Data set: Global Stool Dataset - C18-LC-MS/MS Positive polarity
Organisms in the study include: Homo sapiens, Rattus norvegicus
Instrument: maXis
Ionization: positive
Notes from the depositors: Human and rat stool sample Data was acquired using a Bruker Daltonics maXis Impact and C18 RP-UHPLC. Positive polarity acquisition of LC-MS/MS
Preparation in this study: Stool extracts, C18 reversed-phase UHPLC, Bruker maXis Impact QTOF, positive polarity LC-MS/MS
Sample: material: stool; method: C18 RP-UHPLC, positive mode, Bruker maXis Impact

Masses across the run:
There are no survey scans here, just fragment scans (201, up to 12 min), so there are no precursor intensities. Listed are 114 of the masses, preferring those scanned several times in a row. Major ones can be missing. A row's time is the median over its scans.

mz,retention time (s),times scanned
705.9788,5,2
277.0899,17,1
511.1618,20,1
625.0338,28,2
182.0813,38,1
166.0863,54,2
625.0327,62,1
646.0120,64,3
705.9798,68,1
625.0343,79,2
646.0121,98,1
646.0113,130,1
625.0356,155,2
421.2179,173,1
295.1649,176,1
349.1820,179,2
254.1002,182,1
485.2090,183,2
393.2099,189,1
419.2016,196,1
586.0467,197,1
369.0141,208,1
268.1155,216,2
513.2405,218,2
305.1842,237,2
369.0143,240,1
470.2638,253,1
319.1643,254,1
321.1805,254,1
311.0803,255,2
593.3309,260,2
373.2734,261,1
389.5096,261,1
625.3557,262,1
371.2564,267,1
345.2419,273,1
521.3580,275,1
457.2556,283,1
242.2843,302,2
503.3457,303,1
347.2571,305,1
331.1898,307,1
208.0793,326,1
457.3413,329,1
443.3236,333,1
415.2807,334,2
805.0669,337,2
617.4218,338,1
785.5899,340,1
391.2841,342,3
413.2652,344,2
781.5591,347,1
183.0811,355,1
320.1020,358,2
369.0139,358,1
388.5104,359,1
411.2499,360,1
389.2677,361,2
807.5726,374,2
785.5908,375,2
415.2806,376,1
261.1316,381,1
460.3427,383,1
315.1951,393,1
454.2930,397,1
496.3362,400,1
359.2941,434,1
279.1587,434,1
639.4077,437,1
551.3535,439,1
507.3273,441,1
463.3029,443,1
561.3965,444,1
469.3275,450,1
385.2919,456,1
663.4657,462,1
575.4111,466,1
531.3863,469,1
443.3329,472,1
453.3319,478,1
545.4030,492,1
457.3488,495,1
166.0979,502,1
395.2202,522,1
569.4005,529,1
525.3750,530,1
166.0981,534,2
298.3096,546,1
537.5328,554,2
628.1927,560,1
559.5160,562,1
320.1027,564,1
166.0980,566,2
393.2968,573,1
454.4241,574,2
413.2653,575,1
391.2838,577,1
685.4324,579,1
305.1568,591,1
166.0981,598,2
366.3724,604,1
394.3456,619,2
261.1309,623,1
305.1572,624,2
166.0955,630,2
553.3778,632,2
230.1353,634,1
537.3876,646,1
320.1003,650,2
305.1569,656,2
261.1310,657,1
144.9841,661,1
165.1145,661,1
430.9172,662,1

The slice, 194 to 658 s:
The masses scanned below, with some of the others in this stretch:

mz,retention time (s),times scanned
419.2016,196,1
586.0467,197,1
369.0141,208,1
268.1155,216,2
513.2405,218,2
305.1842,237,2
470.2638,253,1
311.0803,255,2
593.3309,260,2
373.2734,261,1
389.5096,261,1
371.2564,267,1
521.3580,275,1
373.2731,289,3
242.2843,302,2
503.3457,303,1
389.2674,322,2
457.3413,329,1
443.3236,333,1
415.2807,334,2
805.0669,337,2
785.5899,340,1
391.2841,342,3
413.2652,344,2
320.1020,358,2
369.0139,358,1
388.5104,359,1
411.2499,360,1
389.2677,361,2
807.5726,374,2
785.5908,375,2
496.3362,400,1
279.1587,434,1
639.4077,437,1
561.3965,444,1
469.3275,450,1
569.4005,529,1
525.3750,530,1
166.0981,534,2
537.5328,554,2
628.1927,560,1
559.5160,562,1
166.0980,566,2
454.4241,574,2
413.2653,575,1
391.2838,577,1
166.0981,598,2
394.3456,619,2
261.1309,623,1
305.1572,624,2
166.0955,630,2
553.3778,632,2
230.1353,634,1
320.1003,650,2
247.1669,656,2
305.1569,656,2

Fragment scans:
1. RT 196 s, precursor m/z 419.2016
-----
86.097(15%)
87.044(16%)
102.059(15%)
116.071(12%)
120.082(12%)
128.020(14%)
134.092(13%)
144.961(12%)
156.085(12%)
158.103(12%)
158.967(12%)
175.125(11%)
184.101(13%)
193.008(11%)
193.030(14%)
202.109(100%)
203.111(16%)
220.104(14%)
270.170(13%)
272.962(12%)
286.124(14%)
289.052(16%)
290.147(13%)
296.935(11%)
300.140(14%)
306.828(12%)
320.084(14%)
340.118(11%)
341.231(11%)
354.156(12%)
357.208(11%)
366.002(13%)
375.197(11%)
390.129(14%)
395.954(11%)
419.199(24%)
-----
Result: By mass alone: 116.071 C5H10NO2+, 87.044 C4H7O2+, 86.097 C5H12N+. Possible markers: 86.097 (leucine or isoleucine immonium).

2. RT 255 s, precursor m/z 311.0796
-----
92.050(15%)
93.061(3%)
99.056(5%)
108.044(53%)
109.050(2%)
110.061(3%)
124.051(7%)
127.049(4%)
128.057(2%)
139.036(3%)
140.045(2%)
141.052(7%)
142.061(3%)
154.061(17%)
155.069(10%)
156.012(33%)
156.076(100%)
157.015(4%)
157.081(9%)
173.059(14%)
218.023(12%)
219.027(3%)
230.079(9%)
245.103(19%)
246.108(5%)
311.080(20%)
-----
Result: Likely Sulfadimethoxine, COc1cc(NS(=O)(=O)c2ccc(N)cc2)nc(OC)n1 (C12H14N4O4S, [M+H]+). Likely class: Benzene and substituted derivatives.
Peaks: m/z 311.080 C12H15N4O4S+ precursor | m/z 245.103 C12H13N4O2+ | m/z 218.023 C6H8N3O4S+ (piece *S(=O)(=O)Nc1cc(OC)nc(OC)n1) | m/z 156.076 C6H10N3O2+ (piece *Nc1cc(OC)nc(OC)n1) | m/z 156.012 C6H6NO2S+ (piece *S(=O)(=O)c1ccc(N)cc1) | m/z 154.061 C6H8N3O2+ (piece *Nc1cc(OC)nc(OC)n1) | m/z 127.049 C5H7N2O2+ | m/z 124.051 C5H6N3O+ | m/z 108.044 C6H6NO+ | m/z 99.056 C4H7N2O+ | m/z 92.050 C6H6N+ (piece *c1ccc(N)cc1)
Candidates for C12H14N4O4S [M+H]+, with the chance of each: Sulfadimethoxine, COc1cc(NS(=O)(=O)c2ccc(N)cc2)nc(OC)n1, p=77% | sulphamoprine, COc1cc(OC)nc(NS(=O)(=O)c2ccc(N)cc2)n1, p=9% | Sulfadoxine, COc1ncnc(NS(=O)(=O)c2ccc(N)cc2)c1OC, p=5% | something else, p=9%

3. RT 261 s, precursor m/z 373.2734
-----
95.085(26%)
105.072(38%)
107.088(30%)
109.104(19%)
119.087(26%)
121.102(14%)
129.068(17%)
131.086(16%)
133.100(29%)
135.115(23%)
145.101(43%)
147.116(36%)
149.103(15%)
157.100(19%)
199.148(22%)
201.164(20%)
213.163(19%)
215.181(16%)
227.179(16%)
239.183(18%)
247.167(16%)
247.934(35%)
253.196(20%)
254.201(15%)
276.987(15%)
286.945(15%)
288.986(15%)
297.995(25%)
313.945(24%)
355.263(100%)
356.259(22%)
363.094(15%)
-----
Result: Ion formula C24H37O3+; adduct and structure open. Likely class: Steroids and steroid derivatives.
Peaks: m/z 355.263 C24H35O2+ | m/z 253.196 C19H25+ | m/z 247.167 C16H23O2+ | m/z 227.179 C17H23+ | m/z 215.181 C16H23+ | m/z 213.163 C16H21+ | m/z 201.164 C15H21+ | m/z 199.148 C15H19+ | m/z 147.116 C11H15+ | m/z 145.101 C11H13+ | m/z 133.100 C10H13+ | m/z 131.086 C10H11+ | m/z 121.102 C9H13+ | m/z 119.087 C9H11+ | m/z 95.085 C7H11+
Candidates for C24H40O5 [M+H-2H2O]+, with the chance of each: cholic acid, CC(CCC(=O)O)C1CCC2C3C(O)CC4CC(O)CCC4(C)C3CC(O)C12C, p=18% | 3a,7a,14a-(OH)3-5b-cholanic acid, CC(CCC(=O)O)C1CCC2(O)C3C(O)CC4CC(O)CCC4(C)C3CCC12C, p=4% | something else, p=78%

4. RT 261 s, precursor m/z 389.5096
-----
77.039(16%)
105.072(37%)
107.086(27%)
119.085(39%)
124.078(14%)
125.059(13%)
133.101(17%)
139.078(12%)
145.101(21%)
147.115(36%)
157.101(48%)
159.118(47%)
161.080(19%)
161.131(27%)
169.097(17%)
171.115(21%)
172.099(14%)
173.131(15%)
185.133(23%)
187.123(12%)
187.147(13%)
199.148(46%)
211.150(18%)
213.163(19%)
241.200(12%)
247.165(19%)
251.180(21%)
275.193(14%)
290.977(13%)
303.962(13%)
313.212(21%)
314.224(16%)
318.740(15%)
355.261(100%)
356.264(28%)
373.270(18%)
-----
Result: By mass alone: 145.101 C11H13+, 133.101 C10H13+, 107.086 C8H11+, 77.039 C6H5+.

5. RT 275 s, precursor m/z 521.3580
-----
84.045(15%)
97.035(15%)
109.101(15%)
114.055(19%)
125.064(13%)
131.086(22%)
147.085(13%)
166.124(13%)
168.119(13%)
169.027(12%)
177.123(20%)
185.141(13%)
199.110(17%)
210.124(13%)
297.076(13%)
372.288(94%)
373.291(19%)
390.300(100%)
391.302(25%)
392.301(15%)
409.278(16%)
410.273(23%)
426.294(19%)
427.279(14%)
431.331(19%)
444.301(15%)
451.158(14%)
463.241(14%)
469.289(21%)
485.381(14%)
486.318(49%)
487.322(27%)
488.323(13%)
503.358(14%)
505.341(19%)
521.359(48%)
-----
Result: Neutral losses: H2O + NH3 to 486.318, HCl to 485.381. By mass alone: 131.086 C10H11+, 114.055 C5H8NO2+, 84.045 C4H6NO+.

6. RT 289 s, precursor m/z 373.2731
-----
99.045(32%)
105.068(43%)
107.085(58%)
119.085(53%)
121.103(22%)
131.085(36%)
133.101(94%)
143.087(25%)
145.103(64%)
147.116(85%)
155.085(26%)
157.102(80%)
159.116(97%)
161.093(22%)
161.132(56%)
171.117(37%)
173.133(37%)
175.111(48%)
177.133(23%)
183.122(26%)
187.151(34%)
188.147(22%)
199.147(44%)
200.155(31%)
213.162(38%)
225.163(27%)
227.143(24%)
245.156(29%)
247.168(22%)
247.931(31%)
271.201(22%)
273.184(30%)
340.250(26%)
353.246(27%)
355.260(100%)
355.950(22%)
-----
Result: Ion formula C24H37O3+; adduct and structure open.
Peaks: m/z 355.260 C24H35O2+ | m/z 273.184 C18H25O2+ | m/z 247.168 C16H23O2+ | m/z 227.143 C16H19O+ | m/z 225.163 C17H21+ | m/z 213.162 C16H21+ | m/z 199.147 C15H19+ | m/z 175.111 C12H15O+ | m/z 173.133 C13H17+ | m/z 171.117 C13H15+ | m/z 161.132 C12H17+ | m/z 159.116 C12H15+ | m/z 157.102 C12H13+ | m/z 155.085 C12H11+ | m/z 147.116 C11H15+ | m/z 143.087 C11H11+ | m/z 133.101 C10H13+ | m/z 131.085 C10H11+ | m/z 119.085 C9H11+ | m/z 107.085 C8H11+ | m/z 105.068 C8H9+ | m/z 99.045 C5H7O2+

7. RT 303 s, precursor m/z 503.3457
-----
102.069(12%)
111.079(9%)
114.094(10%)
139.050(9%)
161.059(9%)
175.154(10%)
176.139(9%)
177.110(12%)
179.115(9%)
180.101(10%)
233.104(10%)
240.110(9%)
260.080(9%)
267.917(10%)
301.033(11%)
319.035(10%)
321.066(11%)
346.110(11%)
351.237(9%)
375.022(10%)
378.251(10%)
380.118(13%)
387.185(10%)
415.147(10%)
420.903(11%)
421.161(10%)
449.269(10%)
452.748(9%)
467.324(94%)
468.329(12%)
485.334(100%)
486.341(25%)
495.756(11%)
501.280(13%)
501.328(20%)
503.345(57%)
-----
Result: Neutral losses: H2O to 485.334, 2 H2O to 467.324.

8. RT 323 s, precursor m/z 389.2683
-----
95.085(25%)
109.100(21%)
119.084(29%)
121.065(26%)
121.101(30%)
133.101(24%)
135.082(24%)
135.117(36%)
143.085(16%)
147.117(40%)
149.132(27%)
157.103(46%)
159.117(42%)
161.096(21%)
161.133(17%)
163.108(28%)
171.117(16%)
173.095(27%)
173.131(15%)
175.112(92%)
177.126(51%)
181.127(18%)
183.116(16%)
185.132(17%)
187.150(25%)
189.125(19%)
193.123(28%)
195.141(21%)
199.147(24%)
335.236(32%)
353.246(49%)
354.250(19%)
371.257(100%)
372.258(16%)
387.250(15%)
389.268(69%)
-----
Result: C24H36O4, [M+H]+: CC(CCC(=O)O)C1CCC2C3CC(=O)C4CC(=O)CCC4(C)C3CCC12C or an isomer (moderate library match).
Peaks: m/z 389.268 C24H37O4+ precursor | m/z 371.257 C24H35O3+ | m/z 353.246 C24H33O2+ | m/z 335.236 C24H31O+ | m/z 199.147 C15H19+ | m/z 193.123 C12H17O2+ | m/z 185.132 C14H17+ | m/z 183.116 C14H15+ | m/z 177.126 C12H17O+ | m/z 175.112 C12H15O+ | m/z 173.131 C13H17+ | m/z 173.095 C12H13O+ | m/z 171.117 C13H15+ | m/z 161.133 C12H17+ | m/z 161.096 C11H13O+ | m/z 159.117 C12H15+ | m/z 149.132 C11H17+ | m/z 147.117 C11H15+ | m/z 143.085 C11H11+ | m/z 135.117 C10H15+ | m/z 133.101 C10H13+ | m/z 121.101 C9H13+ | m/z 95.085 C7H11+

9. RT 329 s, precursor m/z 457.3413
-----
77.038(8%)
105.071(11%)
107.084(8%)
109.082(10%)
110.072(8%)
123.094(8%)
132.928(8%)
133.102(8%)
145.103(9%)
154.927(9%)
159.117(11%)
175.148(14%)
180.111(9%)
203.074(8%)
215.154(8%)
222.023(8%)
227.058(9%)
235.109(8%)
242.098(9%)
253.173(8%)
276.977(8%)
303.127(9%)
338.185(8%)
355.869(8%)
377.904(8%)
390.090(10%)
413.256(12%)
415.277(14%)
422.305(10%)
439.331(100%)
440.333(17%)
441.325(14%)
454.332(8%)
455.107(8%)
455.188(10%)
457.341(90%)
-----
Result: Tentative composition C28H45N2O3+.
Peaks: m/z 457.341 C28H45N2O3+ precursor | m/z 439.331 C28H43N2O2+ | m/z 422.305 C28H40NO2+ | m/z 235.109 C12H15N2O3+ | m/z 215.154 C14H19N2+ | m/z 175.148 C13H19+ | m/z 159.117 C12H15+ | m/z 133.102 C10H13+ | m/z 107.084 C8H11+ | m/z 105.071 C8H9+ | m/z 77.038 C6H5+

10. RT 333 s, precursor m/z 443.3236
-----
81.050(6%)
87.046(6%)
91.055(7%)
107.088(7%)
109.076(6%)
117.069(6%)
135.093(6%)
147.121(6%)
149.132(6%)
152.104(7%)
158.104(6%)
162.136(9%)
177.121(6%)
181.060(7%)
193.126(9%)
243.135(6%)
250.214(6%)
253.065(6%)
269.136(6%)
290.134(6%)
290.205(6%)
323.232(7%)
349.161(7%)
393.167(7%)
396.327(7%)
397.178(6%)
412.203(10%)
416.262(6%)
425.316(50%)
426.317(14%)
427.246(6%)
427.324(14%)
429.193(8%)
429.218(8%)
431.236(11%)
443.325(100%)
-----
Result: Neutral losses: H2O to 425.316. By mass alone: 91.055 C7H7+.

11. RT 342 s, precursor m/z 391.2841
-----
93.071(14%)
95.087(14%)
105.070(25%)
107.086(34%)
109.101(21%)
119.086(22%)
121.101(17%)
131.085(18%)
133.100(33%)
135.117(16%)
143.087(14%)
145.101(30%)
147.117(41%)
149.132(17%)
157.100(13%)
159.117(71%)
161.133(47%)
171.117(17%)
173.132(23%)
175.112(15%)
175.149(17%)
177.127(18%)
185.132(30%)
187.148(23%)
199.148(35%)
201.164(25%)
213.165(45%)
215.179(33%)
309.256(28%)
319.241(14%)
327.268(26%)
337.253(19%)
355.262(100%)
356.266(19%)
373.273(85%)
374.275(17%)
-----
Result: Likely formula C24H38O4 ([M+H]+, ion C24H39O4+).
Peaks: m/z 373.273 C24H37O3+ | m/z 355.262 C24H35O2+ | m/z 337.253 C24H33O+ | m/z 327.268 C23H35O+ | m/z 319.241 C24H31+ | m/z 309.256 C23H33+ | m/z 215.179 C16H23+ | m/z 213.165 C16H21+ | m/z 201.164 C15H21+ | m/z 199.148 C15H19+ | m/z 187.148 C14H19+ | m/z 185.132 C14H17+ | m/z 177.127 C12H17O+ | m/z 175.149 C13H19+ | m/z 175.112 C12H15O+ | m/z 173.132 C13H17+ | m/z 171.117 C13H15+ | m/z 161.133 C12H17+ | m/z 159.117 C12H15+ | m/z 157.100 C12H13+ | m/z 149.132 C11H17+ | m/z 147.117 C11H15+ | m/z 145.101 C11H13+ | m/z 143.087 C11H11+ | m/z 135.117 C10H15+ | m/z 133.100 C10H13+ | m/z 131.085 C10H11+ | m/z 121.101 C9H13+ | m/z 119.086 C9H11+ | m/z 109.101 C8H13+ | m/z 107.086 C8H11+ | m/z 105.070 C8H9+
Candidates for C24H38O4 [M+H]+, with the chance of each: CC(CCC(=O)O)C1CCC2C3CC(=O)C4CC(O)CCC4(C)C3CCC12C, p=9% | 3beta,7beta-Dihydroxychol-5-en-24-oic Acid, CC(CCC(=O)O)C1CCC2C3C(O)C=C4CC(O)CCC4(C)C3CCC12C, p=5% | something else, p=86%

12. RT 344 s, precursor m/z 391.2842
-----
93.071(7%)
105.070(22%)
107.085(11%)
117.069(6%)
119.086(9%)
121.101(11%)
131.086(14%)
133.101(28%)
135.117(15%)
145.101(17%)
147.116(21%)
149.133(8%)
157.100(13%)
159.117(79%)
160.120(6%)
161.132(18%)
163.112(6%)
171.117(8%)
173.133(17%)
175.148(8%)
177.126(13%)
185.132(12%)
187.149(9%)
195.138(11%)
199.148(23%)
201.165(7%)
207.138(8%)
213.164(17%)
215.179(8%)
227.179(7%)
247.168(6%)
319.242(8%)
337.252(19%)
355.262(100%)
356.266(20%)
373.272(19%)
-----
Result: Likely formula C24H38O4 ([M+H]+, ion C24H39O4+). Likely class: Steroids and steroid derivatives.
Peaks: m/z 373.272 C24H37O3+ | m/z 355.262 C24H35O2+ | m/z 337.252 C24H33O+ | m/z 319.242 C24H31+ | m/z 247.168 C16H23O2+ | m/z 227.179 C17H23+ | m/z 215.179 C16H23+ | m/z 213.164 C16H21+ | m/z 207.138 C13H19O2+ | m/z 201.165 C15H21+ | m/z 199.148 C15H19+ | m/z 195.138 C12H19O2+ | m/z 187.149 C14H19+ | m/z 185.132 C14H17+ | m/z 177.126 C12H17O+ | m/z 175.148 C13H19+ | m/z 173.133 C13H17+ | m/z 171.117 C13H15+ | m/z 163.112 C11H15O+ | m/z 161.132 C12H17+ | m/z 159.117 C12H15+ | m/z 157.100 C12H13+ | m/z 149.133 C11H17+ | m/z 147.116 C11H15+ | m/z 145.101 C11H13+ | m/z 135.117 C10H15+ | m/z 133.101 C10H13+ | m/z 131.086 C10H11+ | m/z 121.101 C9H13+ | m/z 119.086 C9H11+ | m/z 117.069 C9H9+ | m/z 107.085 C8H11+ | m/z 105.070 C8H9+ | m/z 93.071 C7H9+
Candidates for C24H38O4 [M+H]+, with the chance of each: CC(CCC(=O)O)C1CCC2C3CC(=O)C4CC(O)CCC4(C)C3CCC12C, p=9% | 3beta,7beta-Dihydroxychol-5-en-24-oic Acid, CC(CCC(=O)O)C1CCC2C3C(O)C=C4CC(O)CCC4(C)C3CCC12C, p=5% | something else, p=86%

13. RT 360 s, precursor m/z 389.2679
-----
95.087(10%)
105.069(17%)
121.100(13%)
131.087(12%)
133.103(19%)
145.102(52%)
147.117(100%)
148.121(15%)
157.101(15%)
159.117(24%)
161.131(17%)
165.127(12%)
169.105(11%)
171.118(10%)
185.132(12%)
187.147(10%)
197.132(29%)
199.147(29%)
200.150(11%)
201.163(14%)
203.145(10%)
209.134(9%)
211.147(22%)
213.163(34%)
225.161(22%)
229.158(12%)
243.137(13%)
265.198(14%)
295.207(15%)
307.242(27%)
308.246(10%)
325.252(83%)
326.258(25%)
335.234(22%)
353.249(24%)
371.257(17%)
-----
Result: Ion formula C24H37O4+; adduct and structure open. Likely class: Steroids and steroid derivatives.
Peaks: m/z 371.257 C24H35O3+ | m/z 353.249 C24H33O2+ | m/z 335.234 C24H31O+ | m/z 325.252 C23H33O+ | m/z 307.242 C23H31+ | m/z 295.207 C21H27O+ | m/z 243.137 C16H19O2+ | m/z 229.158 C16H21O+ | m/z 213.163 C16H21+ | m/z 211.147 C16H19+ | m/z 209.134 C16H17+ | m/z 201.163 C15H21+ | m/z 199.147 C15H19+ | m/z 197.132 C15H17+ | m/z 187.147 C14H19+ | m/z 185.132 C14H17+ | m/z 171.118 C13H15+ | m/z 165.127 C11H17O+ | m/z 161.131 C12H17+ | m/z 159.117 C12H15+ | m/z 157.101 C12H13+ | m/z 147.117 C11H15+ | m/z 145.102 C11H13+ | m/z 121.100 C9H13+ | m/z 105.069 C8H9+ | m/z 95.087 C7H11+

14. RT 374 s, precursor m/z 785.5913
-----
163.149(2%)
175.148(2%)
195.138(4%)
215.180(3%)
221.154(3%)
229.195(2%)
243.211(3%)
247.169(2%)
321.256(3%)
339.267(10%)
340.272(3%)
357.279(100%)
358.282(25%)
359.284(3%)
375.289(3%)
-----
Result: Ion formula C48H81O8+; adduct and structure open.
Peaks: m/z 357.279 C24H37O2+ | m/z 339.267 C24H35O+

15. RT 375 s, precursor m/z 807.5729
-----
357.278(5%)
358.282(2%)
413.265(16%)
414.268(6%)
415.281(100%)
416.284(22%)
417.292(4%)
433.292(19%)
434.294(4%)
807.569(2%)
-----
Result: Ion formula C48H80NaO8+; adduct and structure open. Likely class: Steroids and steroid derivatives.

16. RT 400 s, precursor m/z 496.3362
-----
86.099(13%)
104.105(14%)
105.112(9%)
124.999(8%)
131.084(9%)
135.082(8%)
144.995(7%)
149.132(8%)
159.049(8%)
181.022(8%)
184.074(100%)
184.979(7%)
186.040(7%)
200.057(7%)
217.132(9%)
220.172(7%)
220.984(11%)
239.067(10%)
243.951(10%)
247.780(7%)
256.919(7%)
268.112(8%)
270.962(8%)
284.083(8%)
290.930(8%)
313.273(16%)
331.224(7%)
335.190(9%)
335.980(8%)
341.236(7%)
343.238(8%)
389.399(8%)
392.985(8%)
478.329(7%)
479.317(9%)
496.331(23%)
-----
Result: Tentative composition C24H51NO7P+.
Peaks: m/z 479.317 C24H48O7P+ | m/z 478.329 C24H49NO6P+ | m/z 313.273 C19H37O3+ | m/z 239.067 C8H16O6P+ | m/z 184.074 C5H15NO4P+ | m/z 149.132 C11H17+ | m/z 131.084 C10H11+ | m/z 124.999 C2H6O4P+

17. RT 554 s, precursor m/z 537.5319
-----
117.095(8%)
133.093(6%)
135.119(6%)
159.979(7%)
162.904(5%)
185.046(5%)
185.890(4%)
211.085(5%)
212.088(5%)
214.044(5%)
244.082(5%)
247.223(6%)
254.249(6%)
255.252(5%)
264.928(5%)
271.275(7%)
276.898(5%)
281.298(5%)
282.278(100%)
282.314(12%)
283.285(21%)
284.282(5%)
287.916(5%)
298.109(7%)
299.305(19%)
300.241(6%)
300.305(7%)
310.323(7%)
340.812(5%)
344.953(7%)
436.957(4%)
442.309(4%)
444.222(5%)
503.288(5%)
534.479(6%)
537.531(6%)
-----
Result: Tentative composition C34H69N2O2+. A better scan would help confirm this.
Peaks: m/z 537.531 C34H69N2O2+ precursor | m/z 299.305 C18H39N2O+ | m/z 282.314 C19H40N+ | m/z 282.278 C18H36NO+ | m/z 271.275 C16H35N2O+ | m/z 254.249 C16H32NO+
Candidates for C34H68N2O2 [M+H]+, with the chance of each: N-[2-(hexadecanoylamino)ethyl]hexadecanamide, CCCCCCCCCCCCCCCC(=O)NCCNC(=O)CCCCCCCCCCCCCCC, p=25% | something else, p=75%

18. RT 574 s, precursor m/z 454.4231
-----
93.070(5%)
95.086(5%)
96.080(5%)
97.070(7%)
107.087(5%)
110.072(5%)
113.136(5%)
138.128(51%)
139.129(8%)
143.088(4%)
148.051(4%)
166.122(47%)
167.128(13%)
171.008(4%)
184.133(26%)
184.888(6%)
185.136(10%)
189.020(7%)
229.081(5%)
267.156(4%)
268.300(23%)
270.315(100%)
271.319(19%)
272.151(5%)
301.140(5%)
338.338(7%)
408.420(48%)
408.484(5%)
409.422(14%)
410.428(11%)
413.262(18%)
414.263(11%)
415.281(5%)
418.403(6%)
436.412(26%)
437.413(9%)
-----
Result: [M+H]+ of C28H55NO3; a weak lead is 10-(octadecylamino)-10-oxodecanoic acid, CCCCCCCCCCCCCCCCCCNC(=O)CCCCCCCCC(=O)O or something close to it. Likely class: Fatty Acyls.
Peaks: m/z 436.412 C28H54NO2+ | m/z 418.403 C28H52NO+ | m/z 408.420 C27H54NO+ | m/z 270.315 C18H40N+ | m/z 268.300 C18H38N+ | m/z 184.133 C10H18NO2+ | m/z 166.122 C10H16NO+ | m/z 138.128 C9H16N+ | m/z 107.087 C8H11+ | m/z 96.080 C6H10N+ | m/z 95.086 C7H11+ | m/z 93.070 C7H9+

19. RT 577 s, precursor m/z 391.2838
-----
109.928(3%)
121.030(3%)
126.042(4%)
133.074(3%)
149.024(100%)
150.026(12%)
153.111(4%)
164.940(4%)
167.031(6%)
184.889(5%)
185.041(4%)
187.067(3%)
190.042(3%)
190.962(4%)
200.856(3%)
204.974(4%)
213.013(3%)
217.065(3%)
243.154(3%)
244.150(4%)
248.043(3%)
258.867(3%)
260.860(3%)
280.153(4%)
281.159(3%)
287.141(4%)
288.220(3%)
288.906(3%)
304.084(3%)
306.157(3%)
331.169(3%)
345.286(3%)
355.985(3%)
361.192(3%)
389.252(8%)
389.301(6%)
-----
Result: Likely formula C24H38O4 ([M+H]+, ion C24H39O4+). Likely class: Benzene and substituted derivatives.
Peaks: m/z 149.024 C8H5O3+
Candidates for C24H38O4 [M+H]+, with the chance of each: 2-hexadecoxycarbonylbenzoic acid, CCCCCCCCCCCCCCCCOC(=O)c1ccccc1C(=O)O, p=7% | 1-O-hexyl 2-O-(8-methylnonyl) benzene-1,2-dicarboxylate, CCCCCCOC(=O)c1ccccc1C(=O)OCCCCCCCC(C)C, p=6% | Dioctyl Phthalate, CCCCCCCCOC(=O)c1ccccc1C(=O)OCCCCCCCC, p=5% | something else, p=82%

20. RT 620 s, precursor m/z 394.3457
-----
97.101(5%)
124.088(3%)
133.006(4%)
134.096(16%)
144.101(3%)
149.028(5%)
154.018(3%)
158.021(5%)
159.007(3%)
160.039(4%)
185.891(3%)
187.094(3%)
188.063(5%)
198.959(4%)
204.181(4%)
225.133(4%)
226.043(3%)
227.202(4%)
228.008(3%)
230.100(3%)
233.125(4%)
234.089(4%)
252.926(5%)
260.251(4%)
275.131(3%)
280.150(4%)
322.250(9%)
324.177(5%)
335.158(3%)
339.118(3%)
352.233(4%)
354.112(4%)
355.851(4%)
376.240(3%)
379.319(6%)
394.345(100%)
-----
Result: Ion formula C28H44N+; adduct and structure open. A better scan would help confirm this.

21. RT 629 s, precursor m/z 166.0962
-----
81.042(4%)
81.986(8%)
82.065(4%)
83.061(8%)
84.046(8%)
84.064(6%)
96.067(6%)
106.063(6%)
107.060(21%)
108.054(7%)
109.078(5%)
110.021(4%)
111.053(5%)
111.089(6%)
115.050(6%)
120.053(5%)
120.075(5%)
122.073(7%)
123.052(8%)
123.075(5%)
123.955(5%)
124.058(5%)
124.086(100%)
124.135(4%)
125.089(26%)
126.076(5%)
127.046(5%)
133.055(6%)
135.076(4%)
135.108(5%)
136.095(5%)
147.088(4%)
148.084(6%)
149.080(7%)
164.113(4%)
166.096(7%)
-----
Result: Tentative composition C8H12N3O+. A better scan would help confirm this.
Peaks: m/z 166.096 C8H12N3O+ precursor | m/z 124.086 C6H10N3+ | m/z 107.060 C6H7N2+ | m/z 84.046 C4H6NO+ | m/z 83.061 C4H7N2+ | m/z 82.065 C5H8N+

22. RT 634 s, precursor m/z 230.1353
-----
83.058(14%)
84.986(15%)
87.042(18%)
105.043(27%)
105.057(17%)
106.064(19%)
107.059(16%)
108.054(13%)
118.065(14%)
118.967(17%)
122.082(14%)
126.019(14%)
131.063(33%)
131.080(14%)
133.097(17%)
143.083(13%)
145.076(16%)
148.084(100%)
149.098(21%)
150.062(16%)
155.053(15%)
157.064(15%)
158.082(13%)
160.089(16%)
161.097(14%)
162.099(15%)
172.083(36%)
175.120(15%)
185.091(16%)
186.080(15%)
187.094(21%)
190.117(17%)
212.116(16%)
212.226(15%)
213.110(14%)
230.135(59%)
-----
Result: Neutral losses: NH3 to 213.110.

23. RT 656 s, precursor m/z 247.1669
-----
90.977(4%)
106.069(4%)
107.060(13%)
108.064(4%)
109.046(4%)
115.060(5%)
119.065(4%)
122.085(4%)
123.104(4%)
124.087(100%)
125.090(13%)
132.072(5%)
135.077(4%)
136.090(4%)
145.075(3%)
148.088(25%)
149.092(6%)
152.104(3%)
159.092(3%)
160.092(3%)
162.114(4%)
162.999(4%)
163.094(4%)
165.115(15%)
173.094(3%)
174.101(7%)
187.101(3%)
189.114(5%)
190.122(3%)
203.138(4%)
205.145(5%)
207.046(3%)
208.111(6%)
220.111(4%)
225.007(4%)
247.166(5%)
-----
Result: Tentative composition C12H19N6+.
Peaks: m/z 247.166 C12H19N6+ precursor | m/z 205.145 C11H17N4+ | m/z 189.114 C10H13N4+ | m/z 165.115 C8H13N4+ | m/z 148.088 C8H10N3+ | m/z 124.087 C6H10N3+ | m/z 107.060 C6H7N2+

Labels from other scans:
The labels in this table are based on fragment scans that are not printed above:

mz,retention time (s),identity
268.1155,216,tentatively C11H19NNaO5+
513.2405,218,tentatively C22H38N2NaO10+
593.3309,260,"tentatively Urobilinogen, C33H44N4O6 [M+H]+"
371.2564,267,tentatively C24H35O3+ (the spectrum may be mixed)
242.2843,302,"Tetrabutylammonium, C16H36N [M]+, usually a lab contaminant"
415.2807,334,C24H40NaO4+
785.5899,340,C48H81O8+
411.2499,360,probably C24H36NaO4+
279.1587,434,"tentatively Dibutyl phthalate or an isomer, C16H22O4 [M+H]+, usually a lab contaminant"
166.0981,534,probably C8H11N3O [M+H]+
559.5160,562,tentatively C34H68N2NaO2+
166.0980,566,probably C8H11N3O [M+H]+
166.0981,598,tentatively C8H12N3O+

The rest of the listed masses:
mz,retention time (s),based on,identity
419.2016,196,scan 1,unlabelled
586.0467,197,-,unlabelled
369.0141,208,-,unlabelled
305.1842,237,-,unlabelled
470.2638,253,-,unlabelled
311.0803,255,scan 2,"likely Sulfadimethoxine, C12H14N4O4S [M+H]+, often an added standard"
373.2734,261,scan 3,C24H37O3+
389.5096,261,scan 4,unlabelled
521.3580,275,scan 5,unlabelled
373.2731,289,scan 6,C24H37O3+
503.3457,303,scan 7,unlabelled
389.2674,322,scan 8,"tentatively CC(CCC(=O)O)C1CCC2C3CC(=O)C4CC(=O)CCC4(C)C3CCC12C or an isomer, C24H36O4 [M+H]+"
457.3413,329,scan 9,tentatively C28H45N2O3+
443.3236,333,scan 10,unlabelled
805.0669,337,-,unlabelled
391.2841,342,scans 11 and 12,probably C24H38O4 [M+H]+
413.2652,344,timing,probably [M+Na]+ of the molecule that gives 391.2841 (C24H38O4)
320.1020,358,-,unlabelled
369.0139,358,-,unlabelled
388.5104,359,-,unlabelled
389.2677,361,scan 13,C24H37O4+
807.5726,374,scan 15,C48H80NaO8+
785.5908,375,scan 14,C48H81O8+
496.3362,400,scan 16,tentatively C24H51NO7P+
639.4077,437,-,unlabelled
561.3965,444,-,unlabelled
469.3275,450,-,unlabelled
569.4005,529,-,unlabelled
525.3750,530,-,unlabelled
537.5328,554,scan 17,tentatively C34H69N2O2+
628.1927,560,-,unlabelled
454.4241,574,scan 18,"tentatively 10-(octadecylamino)-10-oxodecanoic acid or an isomer, C28H55NO3 [M+H]+, usually a lab contaminant"
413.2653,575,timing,probably [M+Na]+ of the molecule that gives 391.2838 (C24H38O4)
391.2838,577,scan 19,probably C24H38O4 [M+H]+
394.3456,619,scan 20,probably C28H44N+
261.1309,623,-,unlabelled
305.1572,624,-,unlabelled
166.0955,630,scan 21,tentatively C8H12N3O+
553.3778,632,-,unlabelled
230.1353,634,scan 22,unlabelled
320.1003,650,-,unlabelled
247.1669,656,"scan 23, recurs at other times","tentatively C12H19N6+ (perhaps background, or a peak's tail)"
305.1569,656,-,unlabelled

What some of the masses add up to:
- At 342 s, 2 masses probably come from one molecule, C24H38O4: 391.2841 [M+H]+ and 413.2652 [M+Na]+.
- At 577 s, 2 masses probably come from one molecule, C24H38O4: 391.2838 [M+H]+ and 413.2653 [M+Na]+.